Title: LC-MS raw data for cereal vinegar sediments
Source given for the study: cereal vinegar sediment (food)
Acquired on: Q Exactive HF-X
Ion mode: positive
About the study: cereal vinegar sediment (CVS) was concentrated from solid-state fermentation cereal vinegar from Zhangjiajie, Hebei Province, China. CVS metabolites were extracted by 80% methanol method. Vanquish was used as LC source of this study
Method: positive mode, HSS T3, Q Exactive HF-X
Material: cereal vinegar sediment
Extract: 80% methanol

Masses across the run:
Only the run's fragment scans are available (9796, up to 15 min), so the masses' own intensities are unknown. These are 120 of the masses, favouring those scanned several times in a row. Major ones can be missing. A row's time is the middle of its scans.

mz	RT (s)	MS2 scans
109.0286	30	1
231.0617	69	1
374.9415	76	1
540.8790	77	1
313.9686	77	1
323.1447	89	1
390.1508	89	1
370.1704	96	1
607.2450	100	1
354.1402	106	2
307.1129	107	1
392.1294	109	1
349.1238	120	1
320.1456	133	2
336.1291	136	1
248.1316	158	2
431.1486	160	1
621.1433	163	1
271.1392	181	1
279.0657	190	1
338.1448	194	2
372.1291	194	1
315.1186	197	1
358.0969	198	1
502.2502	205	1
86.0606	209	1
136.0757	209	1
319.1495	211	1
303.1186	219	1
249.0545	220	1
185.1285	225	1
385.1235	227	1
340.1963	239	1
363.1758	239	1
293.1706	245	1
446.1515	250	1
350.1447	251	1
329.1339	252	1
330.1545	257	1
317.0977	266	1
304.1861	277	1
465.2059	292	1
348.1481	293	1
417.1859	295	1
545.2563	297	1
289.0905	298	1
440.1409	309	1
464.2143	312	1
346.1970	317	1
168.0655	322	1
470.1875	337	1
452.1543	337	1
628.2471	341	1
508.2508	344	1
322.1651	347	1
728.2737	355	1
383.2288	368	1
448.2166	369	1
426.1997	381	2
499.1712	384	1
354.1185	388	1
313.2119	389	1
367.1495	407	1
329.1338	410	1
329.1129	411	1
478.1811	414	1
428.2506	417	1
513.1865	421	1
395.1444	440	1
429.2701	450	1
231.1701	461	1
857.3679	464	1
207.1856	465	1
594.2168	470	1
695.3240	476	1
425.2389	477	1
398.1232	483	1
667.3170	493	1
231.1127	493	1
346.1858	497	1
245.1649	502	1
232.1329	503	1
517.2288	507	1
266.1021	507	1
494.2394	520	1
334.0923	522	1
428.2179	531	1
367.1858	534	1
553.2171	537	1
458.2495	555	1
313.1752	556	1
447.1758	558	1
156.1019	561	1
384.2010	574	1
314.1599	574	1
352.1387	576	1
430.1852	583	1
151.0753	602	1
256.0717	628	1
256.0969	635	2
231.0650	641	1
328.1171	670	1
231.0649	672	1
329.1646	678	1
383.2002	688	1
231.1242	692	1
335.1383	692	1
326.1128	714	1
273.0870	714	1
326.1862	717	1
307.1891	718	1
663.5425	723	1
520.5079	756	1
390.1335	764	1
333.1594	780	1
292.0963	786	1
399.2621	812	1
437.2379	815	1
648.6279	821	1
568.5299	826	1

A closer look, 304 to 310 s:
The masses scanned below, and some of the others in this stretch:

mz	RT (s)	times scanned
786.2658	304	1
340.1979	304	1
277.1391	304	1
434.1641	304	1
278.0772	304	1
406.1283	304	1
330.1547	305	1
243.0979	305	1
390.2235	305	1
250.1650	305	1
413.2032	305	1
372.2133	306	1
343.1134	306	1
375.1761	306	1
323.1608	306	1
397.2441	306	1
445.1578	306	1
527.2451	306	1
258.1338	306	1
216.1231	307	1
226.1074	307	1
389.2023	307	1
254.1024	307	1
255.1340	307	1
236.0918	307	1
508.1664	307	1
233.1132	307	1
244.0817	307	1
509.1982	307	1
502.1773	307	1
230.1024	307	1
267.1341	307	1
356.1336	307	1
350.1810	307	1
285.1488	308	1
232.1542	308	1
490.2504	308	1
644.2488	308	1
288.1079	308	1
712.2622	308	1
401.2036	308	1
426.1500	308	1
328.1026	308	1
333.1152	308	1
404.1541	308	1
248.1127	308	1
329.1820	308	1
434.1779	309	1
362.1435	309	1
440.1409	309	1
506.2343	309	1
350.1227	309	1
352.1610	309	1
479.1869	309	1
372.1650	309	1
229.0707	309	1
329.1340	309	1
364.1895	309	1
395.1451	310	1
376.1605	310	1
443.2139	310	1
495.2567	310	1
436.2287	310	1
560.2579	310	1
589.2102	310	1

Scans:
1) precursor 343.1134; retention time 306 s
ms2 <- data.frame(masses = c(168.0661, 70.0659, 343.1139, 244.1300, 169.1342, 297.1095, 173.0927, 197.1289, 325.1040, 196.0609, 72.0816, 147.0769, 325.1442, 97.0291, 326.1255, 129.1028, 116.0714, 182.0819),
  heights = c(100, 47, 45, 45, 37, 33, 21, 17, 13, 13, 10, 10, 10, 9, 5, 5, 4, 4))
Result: Ion C14H19N2O8+, likely [M+H]+ of C14H18N2O8; structure open. Confidence 0.95.
Peaks:
- 70.0659 C4H8N+
- 72.0816 C4H10N+
- 97.0291 C5H5O2+
- 116.0714 C5H10NO2+
- 129.1028 C6H13N2O+
- 147.0769 C5H11N2O3+ loss of C9H8O5
- 168.0661 C8H10NO3+ loss of C6H9NO5
- 173.0927 C7H13N2O3+ loss of C7H6O5
- 182.0819 C9H12NO3+ loss of C5H7NO5
- 196.0609 C9H10NO4+ loss of C5H9NO4
- 197.1289 C10H17N2O2+ loss of C4H2O6
- 297.1095 C13H17N2O6+ loss of CH2O2
- 325.1040 C14H17N2O7+ loss of H2O
- 343.1139 precursor

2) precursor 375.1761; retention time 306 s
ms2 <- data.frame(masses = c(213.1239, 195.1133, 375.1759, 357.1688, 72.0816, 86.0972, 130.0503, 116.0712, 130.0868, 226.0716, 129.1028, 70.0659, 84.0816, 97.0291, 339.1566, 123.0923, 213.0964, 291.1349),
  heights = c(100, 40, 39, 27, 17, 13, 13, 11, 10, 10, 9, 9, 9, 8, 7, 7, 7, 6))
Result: Ion C16H27N2O8+, likely [M+H]+ of C16H26N2O8; structure open. Confidence 0.84.
Peaks:
- 70.0659 C4H8N+
- 72.0816 C4H10N+
- 84.0816 C5H10N+
- 86.0972 C5H12N+
- 97.0291 C5H5O2+
- 116.0712 C5H10NO2+
- 123.0923 C7H11N2+
- 129.1028 C6H13N2O+
- 130.0503 C5H8NO3+
- 130.0868 C6H12NO2+
- 195.1133 C10H15N2O2+ loss of C6H12O6
- 213.1239 C10H17N2O3+ loss of C6H10O5
- 226.0716 C10H12NO5+ loss of C6H15NO3
- 291.1349 C15H19N2O4+
- 339.1566 C16H23N2O6+ loss of 2 H2O
- 375.1759 precursor

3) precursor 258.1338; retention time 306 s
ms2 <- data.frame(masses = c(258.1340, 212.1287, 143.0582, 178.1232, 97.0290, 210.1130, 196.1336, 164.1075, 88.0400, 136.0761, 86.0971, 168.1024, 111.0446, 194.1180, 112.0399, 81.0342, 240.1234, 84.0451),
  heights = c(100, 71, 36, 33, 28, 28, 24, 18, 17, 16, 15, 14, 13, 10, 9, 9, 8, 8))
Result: Composition C12H20NO5+; not identified further. Confidence 1.00.
Peaks:
- 81.0342 C5H5O+ loss of C7H15NO4
- 84.0451 C4H6NO+ loss of C8H14O4
- 86.0971 C5H12N+ loss of C7H8O5
- 88.0400 C3H6NO2+ loss of C9H14O3
- 97.0290 C5H5O2+ loss of C7H15NO3
- 111.0446 C6H7O2+ loss of C6H13NO3
- 112.0399 C5H6NO2+ loss of C7H14O3
- 136.0761 C8H10NO+ loss of C4H10O4
- 164.1075 C10H14NO+ loss of C2H6O4
- 168.1024 C9H14NO2+ loss of C3H6O3
- 178.1232 C11H16NO+ loss of CH4O4
- 194.1180 C11H16NO2+ loss of CH2O2 + H2O
- 196.1336 C11H18NO2+ loss of CH2O3
- 210.1130 C11H16NO3+ loss of CH4O2
- 212.1287 C11H18NO3+ loss of CH2O2
- 240.1234 C12H18NO4+ loss of H2O
- 258.1340 precursor

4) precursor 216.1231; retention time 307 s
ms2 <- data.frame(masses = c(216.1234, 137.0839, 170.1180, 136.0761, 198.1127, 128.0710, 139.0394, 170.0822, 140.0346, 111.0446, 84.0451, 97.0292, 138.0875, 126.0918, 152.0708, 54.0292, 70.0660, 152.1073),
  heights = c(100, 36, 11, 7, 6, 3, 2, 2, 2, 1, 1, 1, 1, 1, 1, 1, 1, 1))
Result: Composition C10H18NO4+; not identified further. Confidence 0.99.
Peaks:
- 111.0446 C6H7O2+ loss of C4H11NO2
- 128.0710 C6H10NO2+ loss of C4H8O2
- 136.0761 C8H10NO+
- 137.0839 C8H11NO+•
- 139.0394 C7H7O3+
- 170.0822 C8H12NO3+ loss of C2H6O
- 170.1180 C9H16NO2+ loss of CH2O2
- 198.1127 C10H16NO3+ loss of H2O
- 216.1234 precursor

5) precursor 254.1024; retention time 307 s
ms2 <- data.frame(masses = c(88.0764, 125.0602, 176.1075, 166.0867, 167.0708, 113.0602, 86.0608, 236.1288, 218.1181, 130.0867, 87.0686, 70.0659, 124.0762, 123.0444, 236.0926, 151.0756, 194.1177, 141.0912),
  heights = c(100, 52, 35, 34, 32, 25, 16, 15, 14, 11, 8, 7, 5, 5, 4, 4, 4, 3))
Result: Composition C12H16NO5+; not identified further. Confidence 1.00.
Peaks:
- 70.0659 C4H8N+ loss of C8H8O5
- 86.0608 C4H8NO+ loss of C8H8O4
- 88.0764 C4H10NO+ loss of C8H6O4
- 113.0602 C6H9O2+ loss of C6H7NO3
- 123.0444 C7H7O2+ loss of C5H9NO3
- 124.0762 C7H10NO+ loss of C5H6O4
- 125.0602 C7H9O2+ loss of C5H7NO3
- 130.0867 C6H12NO2+ loss of C6H4O3
- 166.0867 C9H12NO2+ loss of C3H4O3
- 167.0708 C9H11O3+ loss of C3H5NO2
- 176.1075 C11H14NO+ loss of CH2O4
- 236.0926 C12H14NO4+ loss of H2O

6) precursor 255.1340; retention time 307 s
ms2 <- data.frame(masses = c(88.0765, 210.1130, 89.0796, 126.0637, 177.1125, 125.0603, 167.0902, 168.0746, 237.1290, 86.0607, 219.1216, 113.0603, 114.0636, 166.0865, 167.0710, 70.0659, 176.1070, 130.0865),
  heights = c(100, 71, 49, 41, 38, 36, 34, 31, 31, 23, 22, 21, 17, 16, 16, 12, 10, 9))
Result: Mass differences fit CH3NO to 210.1130. By mass alone: 130.0865 C6H12NO2+, 125.0603 C7H9O2+, 113.0603 C6H9O2+, 88.0765 C4H10NO+, 86.0607 C4H8NO+, 70.0659 C4H8N+. No formula scored well. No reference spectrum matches.

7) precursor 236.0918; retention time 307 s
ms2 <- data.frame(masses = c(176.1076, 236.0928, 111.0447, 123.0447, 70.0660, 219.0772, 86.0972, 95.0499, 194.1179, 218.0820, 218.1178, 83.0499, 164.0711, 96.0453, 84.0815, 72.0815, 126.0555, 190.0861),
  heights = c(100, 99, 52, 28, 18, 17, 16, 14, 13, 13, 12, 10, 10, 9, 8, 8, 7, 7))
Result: Composition C12H14NO4+; not identified further. Confidence 1.00.
Peaks:
- 70.0660 C4H8N+ loss of C8H6O4
- 72.0815 C4H10N+ loss of C8H4O4
- 83.0499 C5H7O+ loss of C7H7NO3
- 84.0815 C5H10N+ loss of C7H4O4
- 95.0499 C6H7O+ loss of C6H7NO3
- 96.0453 C5H6NO+ loss of C7H8O3
- 111.0447 C6H7O2+ loss of C6H7NO2
- 123.0447 C7H7O2+ loss of C5H7NO2
- 126.0555 C6H8NO2+ loss of C6H6O2
- 164.0711 C9H10NO2+ loss of C3H4O2
- 218.0820 C12H12NO3+ loss of H2O
- 236.0928 precursor

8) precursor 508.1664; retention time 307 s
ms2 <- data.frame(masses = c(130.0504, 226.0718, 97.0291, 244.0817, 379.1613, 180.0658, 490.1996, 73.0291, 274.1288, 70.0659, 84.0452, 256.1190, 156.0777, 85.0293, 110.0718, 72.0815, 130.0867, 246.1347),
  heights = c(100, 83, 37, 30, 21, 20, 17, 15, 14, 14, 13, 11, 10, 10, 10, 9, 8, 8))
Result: Composition C20H30NO14+; not identified further. Confidence 0.96.
Peaks:
- 70.0659 C4H8N+
- 72.0815 C4H10N+
- 73.0291 C3H5O2+
- 84.0452 C4H6NO+
- 85.0293 C4H5O2+
- 97.0291 C5H5O2+
- 130.0504 C5H8NO3+
- 130.0867 C6H12NO2+
- 180.0658 C9H10NO3+
- 226.0718 C10H12NO5+
- 244.0817 C10H14NO6+
- 246.1347 C11H20NO5+
- 256.1190 C12H18NO5+
- 274.1288 C12H20NO6+
- 379.1613 C16H27O10+ loss of C4H3NO4

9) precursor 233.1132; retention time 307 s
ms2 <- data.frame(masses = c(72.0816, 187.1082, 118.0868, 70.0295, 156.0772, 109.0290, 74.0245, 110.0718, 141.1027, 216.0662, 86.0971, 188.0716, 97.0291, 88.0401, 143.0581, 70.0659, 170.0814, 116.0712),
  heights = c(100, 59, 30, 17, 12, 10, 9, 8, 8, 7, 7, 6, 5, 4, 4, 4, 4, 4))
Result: Ion C9H17N2O5+, likely [M+H]+ of C9H16N2O5; structure open. Confidence 0.96.
Peaks:
- 70.0295 C3H4NO+ loss of C6H13NO4
- 70.0659 C4H8N+ loss of C5H9NO5
- 72.0816 C4H10N+ loss of C5H7NO5
- 74.0245 C2H4NO2+ loss of C7H13NO3
- 86.0971 C5H12N+ loss of C4H5NO5
- 88.0401 C3H6NO2+ loss of C6H11NO3
- 97.0291 C5H5O2+ loss of C4H12N2O3
- 109.0290 C6H5O2+
- 118.0868 C5H12NO2+ loss of C4H5NO3
- 141.1027 C7H13N2O+ loss of C2H4O4
- 170.0814 C8H12NO3+ loss of CH5NO2
- 187.1082 C8H15N2O3+ loss of CH2O2
Chance of each structure for C9H16N2O5 [M+H]+:
- CC(C)C(NC(=O)CC(N)C(=O)O)C(=O)O: 0.46
- Aspartyl-Valine, CC(C)C(NC(=O)C(N)CC(=O)O)C(=O)O: 0.17
- something else: 0.37

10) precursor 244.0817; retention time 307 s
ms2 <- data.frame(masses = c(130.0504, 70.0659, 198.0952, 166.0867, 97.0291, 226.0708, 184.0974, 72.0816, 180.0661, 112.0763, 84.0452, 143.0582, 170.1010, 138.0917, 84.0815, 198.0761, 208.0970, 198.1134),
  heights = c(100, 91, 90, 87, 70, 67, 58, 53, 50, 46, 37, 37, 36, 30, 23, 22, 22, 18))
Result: Ion C10H14NO6+, likely [M+H]+ of C10H13NO6; structure open. Confidence 0.88. Class: Carboxylic acids and derivatives.
Peaks:
- 70.0659 C4H8N+ loss of C6H6O6
- 72.0816 C4H10N+ loss of C6H4O6
- 84.0452 C4H6NO+ loss of C6H8O5
- 84.0815 C5H10N+ loss of C5H4O6
- 97.0291 C5H5O2+ loss of C5H9NO4
- 112.0763 C6H10NO+ loss of C4H4O5
- 130.0504 C5H8NO3+ loss of C5H6O3
- 138.0917 C8H12NO+ loss of C2H2O5
- 166.0867 C9H12NO2+ loss of CH2O4
- 180.0661 C9H10NO3+ loss of CH2O2 + H2O
- 198.0761 C9H12NO4+ loss of CH2O2

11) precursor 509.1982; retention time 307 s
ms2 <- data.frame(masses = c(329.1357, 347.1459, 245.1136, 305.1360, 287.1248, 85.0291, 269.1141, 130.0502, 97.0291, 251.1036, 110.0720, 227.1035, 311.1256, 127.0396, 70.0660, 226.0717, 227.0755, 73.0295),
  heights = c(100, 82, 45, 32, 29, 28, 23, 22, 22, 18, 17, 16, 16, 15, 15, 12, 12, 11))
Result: Ion C20H33N2O13+, likely [M+H]+ of C20H32N2O13; structure open. Confidence 0.84.
Peaks:
- 70.0660 C4H8N+
- 73.0295 C3H5O2+
- 85.0291 C4H5O2+
- 97.0291 C5H5O2+
- 127.0396 C6H7O3+
- 130.0502 C5H8NO3+
- 226.0717 C10H12NO5+
- 227.1035 C10H15N2O4+
- 245.1136 C10H17N2O5+
- 251.1036 C12H15N2O4+
- 269.1141 C12H17N2O5+
- 287.1248 C12H19N2O6+
- 305.1360 C12H21N2O7+
- 311.1256 C14H19N2O6+ loss of C6H14O7
- 329.1357 C14H21N2O7+ loss of C6H12O6
- 347.1459 C14H23N2O8+ loss of C6H10O5

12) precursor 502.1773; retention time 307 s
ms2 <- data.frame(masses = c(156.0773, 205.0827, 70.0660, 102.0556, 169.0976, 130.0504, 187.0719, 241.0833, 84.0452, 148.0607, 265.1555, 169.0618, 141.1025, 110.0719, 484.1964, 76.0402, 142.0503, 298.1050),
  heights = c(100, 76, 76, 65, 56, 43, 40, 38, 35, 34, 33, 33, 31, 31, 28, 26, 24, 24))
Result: By mass alone: 169.0976 C8H13N2O2+, 169.0618 C7H9N2O3+, 156.0773 C6H10N3O2+, 142.0503 C6H8NO3+, 130.0504 C5H8NO3+, 110.0719 C5H8N3+, 102.0556 C4H8NO2+, 84.0452 C4H6NO+, 76.0402 C2H6NO2+, 70.0660 C4H8N+. Often a marker: 110.0719 (histidine immonium), 84.0452 (glutamate or glutamine fragment), 70.0660 (proline immonium); isomers are possible. Formula candidates: C19H28N5O11+, score 0.27. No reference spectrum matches.

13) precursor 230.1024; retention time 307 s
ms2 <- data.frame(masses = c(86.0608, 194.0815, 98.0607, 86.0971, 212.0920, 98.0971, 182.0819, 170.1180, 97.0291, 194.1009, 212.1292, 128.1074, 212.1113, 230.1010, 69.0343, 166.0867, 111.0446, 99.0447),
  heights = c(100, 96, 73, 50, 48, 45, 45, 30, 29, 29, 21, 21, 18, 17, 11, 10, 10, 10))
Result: Composition C10H16NO5+; not identified further. Confidence 1.00.
Peaks:
- 69.0343 C4H5O+ loss of C6H11NO4
- 86.0608 C4H8NO+ loss of C6H8O4
- 86.0971 C5H12N+ loss of C5H4O5
- 97.0291 C5H5O2+ loss of C5H11NO3
- 98.0607 C5H8NO+ loss of C5H8O4
- 98.0971 C6H12N+ loss of C4H4O5
- 99.0447 C5H7O2+ loss of C5H9NO3
- 111.0446 C6H7O2+ loss of C4H9NO3
- 128.1074 C7H14NO+ loss of C3H2O4
- 166.0867 C9H12NO2+ loss of CH2O2 + H2O
- 182.0819 C9H12NO3+ loss of CH4O2
- 194.0815 C10H12NO3+ loss of 2 H2O
- 212.0920 C10H14NO4+ loss of H2O
- 230.1010 precursor

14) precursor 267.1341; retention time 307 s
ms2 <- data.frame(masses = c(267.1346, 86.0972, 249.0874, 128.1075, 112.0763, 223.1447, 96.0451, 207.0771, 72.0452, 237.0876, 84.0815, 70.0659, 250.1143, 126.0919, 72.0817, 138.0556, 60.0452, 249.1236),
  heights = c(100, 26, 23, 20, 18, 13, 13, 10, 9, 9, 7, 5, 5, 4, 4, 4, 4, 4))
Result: Best ion formula, uncertain: C13H19N2O4+. Confidence 0.89.
Peaks:
- 60.0452 C2H6NO+
- 70.0659 C4H8N+ loss of C9H11NO4
- 72.0452 C3H6NO+ loss of C10H13NO3
- 72.0817 C4H10N+ loss of C9H9NO4
- 84.0815 C5H10N+ loss of C8H9NO4
- 86.0972 C5H12N+ loss of C8H7NO4
- 96.0451 C5H6NO+ loss of C8H13NO3
- 112.0763 C6H10NO+ loss of C7H9NO3
- 126.0919 C7H12NO+ loss of C6H7NO3
- 128.1075 C7H14NO+ loss of C6H5NO3
- 138.0556 C7H8NO2+ loss of C6H11NO2
- 207.0771 C10H11N2O3+ loss of C3H8O
- 223.1447 C12H19N2O2+ loss of CO2
- 237.0876 C11H13N2O4+ loss of C2H6
- 249.1236 C13H17N2O3+ loss of H2O
- 267.1346 precursor

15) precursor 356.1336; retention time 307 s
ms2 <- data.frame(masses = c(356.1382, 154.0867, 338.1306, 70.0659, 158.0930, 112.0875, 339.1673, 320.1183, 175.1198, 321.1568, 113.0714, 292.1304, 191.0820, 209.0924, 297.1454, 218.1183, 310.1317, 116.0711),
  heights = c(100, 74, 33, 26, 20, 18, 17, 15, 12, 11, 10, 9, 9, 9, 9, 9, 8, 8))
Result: By mass alone: 158.0930 C6H12N3O2+, 154.0867 C8H12NO2+, 116.0711 C5H10NO2+, 113.0714 C5H9N2O+, 112.0875 C5H10N3+, 70.0659 C4H8N+. Often a marker: 70.0659 (proline immonium); isomers are possible. No formula scored well. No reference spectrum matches.

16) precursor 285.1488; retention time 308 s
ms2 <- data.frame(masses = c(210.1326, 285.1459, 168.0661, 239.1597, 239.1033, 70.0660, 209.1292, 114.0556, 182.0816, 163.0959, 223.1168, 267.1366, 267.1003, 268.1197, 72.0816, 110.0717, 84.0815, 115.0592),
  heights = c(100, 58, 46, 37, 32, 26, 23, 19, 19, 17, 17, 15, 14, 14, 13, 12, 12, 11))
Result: By mass alone: 110.0717 C5H8N3+, 84.0815 C5H10N+, 72.0816 C4H10N+, 70.0660 C4H8N+. Often a marker: 70.0660 (proline immonium); isomers are possible. No formula scored well. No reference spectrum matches.

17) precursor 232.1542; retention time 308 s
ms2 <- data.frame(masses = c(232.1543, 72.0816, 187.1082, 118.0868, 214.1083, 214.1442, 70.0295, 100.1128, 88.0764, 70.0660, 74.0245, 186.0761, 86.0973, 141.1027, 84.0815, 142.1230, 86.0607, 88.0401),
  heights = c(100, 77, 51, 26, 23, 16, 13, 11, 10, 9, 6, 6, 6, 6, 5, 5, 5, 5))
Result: Composition C11H22NO4+; not identified further. Confidence 0.99. Class: Carboxylic acids and derivatives.
Peaks:
- 70.0295 C3H4NO+ loss of C8H18O3
- 70.0660 C4H8N+ loss of C7H14O4
- 72.0816 C4H10N+ loss of C7H12O4
- 74.0245 C2H4NO2+ loss of C9H18O2
- 84.0815 C5H10N+ loss of C6H12O4
- 86.0607 C4H8NO+ loss of C7H14O3
- 86.0973 C5H12N+ loss of C6H10O4
- 88.0401 C3H6NO2+ loss of C8H16O2
- 88.0764 C4H10NO+ loss of C7H12O3
- 100.1128 C6H14N+ loss of C5H8O4
- 118.0868 C5H12NO2+ loss of C6H10O2
- 142.1230 C8H16NO+ loss of C3H6O3
- 214.1442 C11H20NO3+ loss of H2O
- 232.1543 precursor

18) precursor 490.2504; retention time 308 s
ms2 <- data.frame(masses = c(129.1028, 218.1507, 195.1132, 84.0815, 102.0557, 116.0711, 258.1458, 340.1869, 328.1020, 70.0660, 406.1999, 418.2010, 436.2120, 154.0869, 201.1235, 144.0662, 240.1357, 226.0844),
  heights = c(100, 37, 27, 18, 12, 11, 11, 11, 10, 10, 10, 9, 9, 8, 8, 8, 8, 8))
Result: By mass alone: 154.0869 C8H12NO2+, 144.0662 C6H10NO3+, 129.1028 C6H13N2O+, 116.0711 C5H10NO2+, 102.0557 C4H8NO2+, 84.0815 C5H10N+, 70.0660 C4H8N+. Often a marker: 84.0815 (lysine or pipecolate immonium); isomers are possible. No formula scored well. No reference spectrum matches.

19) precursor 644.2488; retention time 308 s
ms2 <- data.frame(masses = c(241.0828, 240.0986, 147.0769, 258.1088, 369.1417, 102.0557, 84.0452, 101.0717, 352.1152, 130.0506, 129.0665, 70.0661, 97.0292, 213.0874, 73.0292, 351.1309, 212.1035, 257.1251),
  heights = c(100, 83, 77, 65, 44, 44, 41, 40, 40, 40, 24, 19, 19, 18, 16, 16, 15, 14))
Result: Best ion formula, uncertain: C25H38N7O13+. Confidence 0.77.
Peaks:
- 70.0661 C4H8N+
- 73.0292 C3H5O2+
- 84.0452 C4H6NO+
- 97.0292 C5H5O2+
- 101.0717 C4H9N2O+
- 102.0557 C4H8NO2+
- 129.0665 C5H9N2O2+
- 130.0506 C5H8NO3+
- 147.0769 C5H11N2O3+
- 212.1035 C9H14N3O3+
- 213.0874 C9H13N2O4+
- 240.0986 C10H14N3O4+
- 241.0828 C10H13N2O5+
- 258.1088 C10H16N3O5+
- 352.1152 C15H18N3O7+

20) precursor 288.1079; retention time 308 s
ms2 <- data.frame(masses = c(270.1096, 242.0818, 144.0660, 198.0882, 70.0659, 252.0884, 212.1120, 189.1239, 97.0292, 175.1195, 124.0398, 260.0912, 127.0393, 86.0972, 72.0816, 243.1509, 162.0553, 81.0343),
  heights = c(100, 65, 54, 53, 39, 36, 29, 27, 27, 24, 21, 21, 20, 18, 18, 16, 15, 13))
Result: Best ion formula, uncertain: C12H18NO7+. This scan alone may not settle the call.

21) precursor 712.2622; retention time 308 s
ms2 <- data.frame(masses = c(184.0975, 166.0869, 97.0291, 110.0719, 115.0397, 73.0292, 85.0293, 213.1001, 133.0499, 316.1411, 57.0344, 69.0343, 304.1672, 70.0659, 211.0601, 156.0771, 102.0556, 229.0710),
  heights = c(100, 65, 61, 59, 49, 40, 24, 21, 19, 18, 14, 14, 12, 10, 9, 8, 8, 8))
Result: By mass alone: 156.0771 C6H10N3O2+, 115.0397 C5H7O3+, 110.0719 C5H8N3+, 102.0556 C4H8NO2+, 97.0291 C5H5O2+, 85.0293 C4H5O2+, 73.0292 C3H5O2+, 70.0659 C4H8N+, 69.0343 C4H5O+, 57.0344 C3H5O+. Often a marker: 110.0719 (histidine immonium); isomers are possible. No formula scored well. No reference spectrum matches.

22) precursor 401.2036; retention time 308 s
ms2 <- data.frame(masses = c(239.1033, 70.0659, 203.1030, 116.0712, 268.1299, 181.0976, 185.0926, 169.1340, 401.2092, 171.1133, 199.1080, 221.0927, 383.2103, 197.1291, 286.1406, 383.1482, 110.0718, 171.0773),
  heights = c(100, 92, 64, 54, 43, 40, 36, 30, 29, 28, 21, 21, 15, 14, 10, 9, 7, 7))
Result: By mass alone: 171.1133 C8H15N2O2+, 171.0773 C7H11N2O3+, 169.1340 C9H17N2O+, 116.0712 C5H10NO2+, 110.0718 C5H8N3+, 70.0659 C4H8N+. Often a marker: 70.0659 (proline immonium); isomers are possible. No formula scored well. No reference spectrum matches.

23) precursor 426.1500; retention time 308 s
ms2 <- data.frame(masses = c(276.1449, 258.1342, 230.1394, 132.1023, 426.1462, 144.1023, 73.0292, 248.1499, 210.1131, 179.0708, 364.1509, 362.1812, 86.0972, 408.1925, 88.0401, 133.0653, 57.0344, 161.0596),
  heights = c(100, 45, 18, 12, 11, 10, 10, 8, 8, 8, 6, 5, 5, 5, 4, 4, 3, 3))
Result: Formula candidates: C18H24N3O9+, score 0.83. Top candidate: [M+H]+ of C18H23N3O9. Under C18H24N3O9+: fragments: 364.1509 C17H22N3O6+, 258.1342 C12H20NO5+, 230.1394 C11H20NO4+, 210.1131 C11H16NO3+, 179.0708 C10H11O3+, 144.1023 C7H14NO2+, 132.1023 C6H14NO2+, 88.0401 C3H6NO2+, 86.0972 C5H12N+, 73.0292 C3H5O2+. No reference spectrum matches.

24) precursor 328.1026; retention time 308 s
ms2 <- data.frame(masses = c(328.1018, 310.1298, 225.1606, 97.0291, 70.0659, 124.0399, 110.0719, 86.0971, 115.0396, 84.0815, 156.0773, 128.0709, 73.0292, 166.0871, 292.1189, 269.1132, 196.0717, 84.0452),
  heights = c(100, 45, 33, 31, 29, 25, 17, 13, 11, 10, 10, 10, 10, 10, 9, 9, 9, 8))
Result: By mass alone: 156.0773 C6H10N3O2+, 128.0709 C6H10NO2+, 124.0399 C6H6NO2+, 115.0396 C5H7O3+, 110.0719 C5H8N3+, 97.0291 C5H5O2+, 86.0971 C5H12N+, 84.0815 C5H10N+, 84.0452 C4H6NO+, 73.0292 C3H5O2+, 70.0659 C4H8N+. Often a marker: 110.0719 (histidine immonium), 86.0971 (leucine or isoleucine immonium), 84.0815 (lysine or pipecolate immonium); isomers are possible. No formula scored well. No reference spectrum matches.

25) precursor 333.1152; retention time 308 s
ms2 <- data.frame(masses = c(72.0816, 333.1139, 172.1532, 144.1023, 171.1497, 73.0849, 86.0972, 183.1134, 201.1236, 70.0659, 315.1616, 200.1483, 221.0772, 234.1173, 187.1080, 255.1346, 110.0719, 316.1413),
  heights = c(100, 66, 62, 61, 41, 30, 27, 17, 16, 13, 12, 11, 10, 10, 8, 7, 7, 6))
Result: By mass alone: 110.0719 C5H8N3+, 86.0972 C5H12N+, 72.0816 C4H10N+, 70.0659 C4H8N+. Often a marker: 86.0972 (leucine or isoleucine immonium); isomers are possible. No formula scored well. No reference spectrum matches.

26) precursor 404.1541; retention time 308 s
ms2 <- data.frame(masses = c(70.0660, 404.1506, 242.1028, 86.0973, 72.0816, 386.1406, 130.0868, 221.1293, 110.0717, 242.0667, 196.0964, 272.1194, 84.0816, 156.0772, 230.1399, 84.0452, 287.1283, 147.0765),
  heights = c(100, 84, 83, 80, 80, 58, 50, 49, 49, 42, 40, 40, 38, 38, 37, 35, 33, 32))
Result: Mass differences fit C6H10O5 to 242.1028. By mass alone: 156.0772 C6H10N3O2+, 147.0765 C5H11N2O3+, 130.0868 C6H12NO2+, 110.0717 C5H8N3+, 86.0973 C5H12N+, 84.0816 C5H10N+, 84.0452 C4H6NO+, 72.0816 C4H10N+, 70.0660 C4H8N+. Often a marker: 110.0717 (histidine immonium), 86.0973 (leucine or isoleucine immonium), 84.0816 (lysine or pipecolate immonium); isomers are possible. Formula candidates: C16H23N5NaO6+, score 0.13. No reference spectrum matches.

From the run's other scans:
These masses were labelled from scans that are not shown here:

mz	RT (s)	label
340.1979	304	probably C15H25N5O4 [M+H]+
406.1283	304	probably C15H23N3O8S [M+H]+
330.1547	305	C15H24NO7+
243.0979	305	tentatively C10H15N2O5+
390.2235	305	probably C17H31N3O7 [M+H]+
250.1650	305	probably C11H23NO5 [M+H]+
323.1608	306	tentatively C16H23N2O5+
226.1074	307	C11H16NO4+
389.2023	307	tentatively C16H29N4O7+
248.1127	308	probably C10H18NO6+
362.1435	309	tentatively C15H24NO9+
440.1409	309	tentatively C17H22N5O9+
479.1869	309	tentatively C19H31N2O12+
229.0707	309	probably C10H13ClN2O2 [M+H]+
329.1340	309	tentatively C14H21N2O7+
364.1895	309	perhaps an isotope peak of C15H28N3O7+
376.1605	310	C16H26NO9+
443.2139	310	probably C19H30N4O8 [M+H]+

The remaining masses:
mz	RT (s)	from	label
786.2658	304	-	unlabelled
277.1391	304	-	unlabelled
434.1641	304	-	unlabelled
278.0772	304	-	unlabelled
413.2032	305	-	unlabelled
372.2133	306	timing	probably [M+H-H2O]+ of the molecule that gives 390.2235 (C17H31N3O7)
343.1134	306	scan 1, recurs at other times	probably C14H18N2O8 [M+H]+ (perhaps background, or a peak's tail)
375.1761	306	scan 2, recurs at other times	probably C16H26N2O8 [M+H]+ (perhaps background, or a peak's tail)
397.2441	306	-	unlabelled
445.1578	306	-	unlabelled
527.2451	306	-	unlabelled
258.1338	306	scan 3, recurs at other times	C12H20NO5+ (perhaps background, or a peak's tail)
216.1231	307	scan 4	C10H18NO4+
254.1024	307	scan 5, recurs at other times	C12H16NO5+ (perhaps background, or a peak's tail)
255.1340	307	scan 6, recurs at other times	unlabelled (perhaps background, or a peak's tail)
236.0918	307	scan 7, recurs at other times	C12H14NO4+ (perhaps background, or a peak's tail)
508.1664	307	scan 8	C20H30NO14+
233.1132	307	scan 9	probably C9H16N2O5 [M+H]+
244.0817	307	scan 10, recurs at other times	probably C10H13NO6 [M+H]+ (perhaps background, or a peak's tail)
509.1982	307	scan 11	probably C20H32N2O13 [M+H]+
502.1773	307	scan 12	unlabelled
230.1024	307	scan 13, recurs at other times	C10H16NO5+ (perhaps background, or a peak's tail)
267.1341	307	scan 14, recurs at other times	tentatively C13H19N2O4+ (perhaps background, or a peak's tail)
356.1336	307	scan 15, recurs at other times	unlabelled (perhaps background, or a peak's tail)
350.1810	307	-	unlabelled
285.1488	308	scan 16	unlabelled
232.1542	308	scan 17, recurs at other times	C11H22NO4+ (perhaps background, or a peak's tail)
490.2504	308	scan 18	unlabelled
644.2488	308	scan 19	tentatively C25H38N7O13+
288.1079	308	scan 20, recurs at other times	tentatively C12H18NO7+ (perhaps background, or a peak's tail)
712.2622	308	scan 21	unlabelled
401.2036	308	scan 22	unlabelled
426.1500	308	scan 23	unlabelled
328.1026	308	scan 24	unlabelled
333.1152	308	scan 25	unlabelled
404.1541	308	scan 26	unlabelled
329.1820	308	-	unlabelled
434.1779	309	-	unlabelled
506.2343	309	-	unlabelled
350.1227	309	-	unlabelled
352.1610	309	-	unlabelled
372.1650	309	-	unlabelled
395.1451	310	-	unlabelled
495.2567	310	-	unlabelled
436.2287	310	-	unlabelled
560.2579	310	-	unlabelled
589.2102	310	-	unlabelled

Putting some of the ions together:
- At 305 s, 2 masses probably come from one molecule, C17H31N3O7: 390.2235 [M+H]+ and 372.2133 [M+H-H2O]+.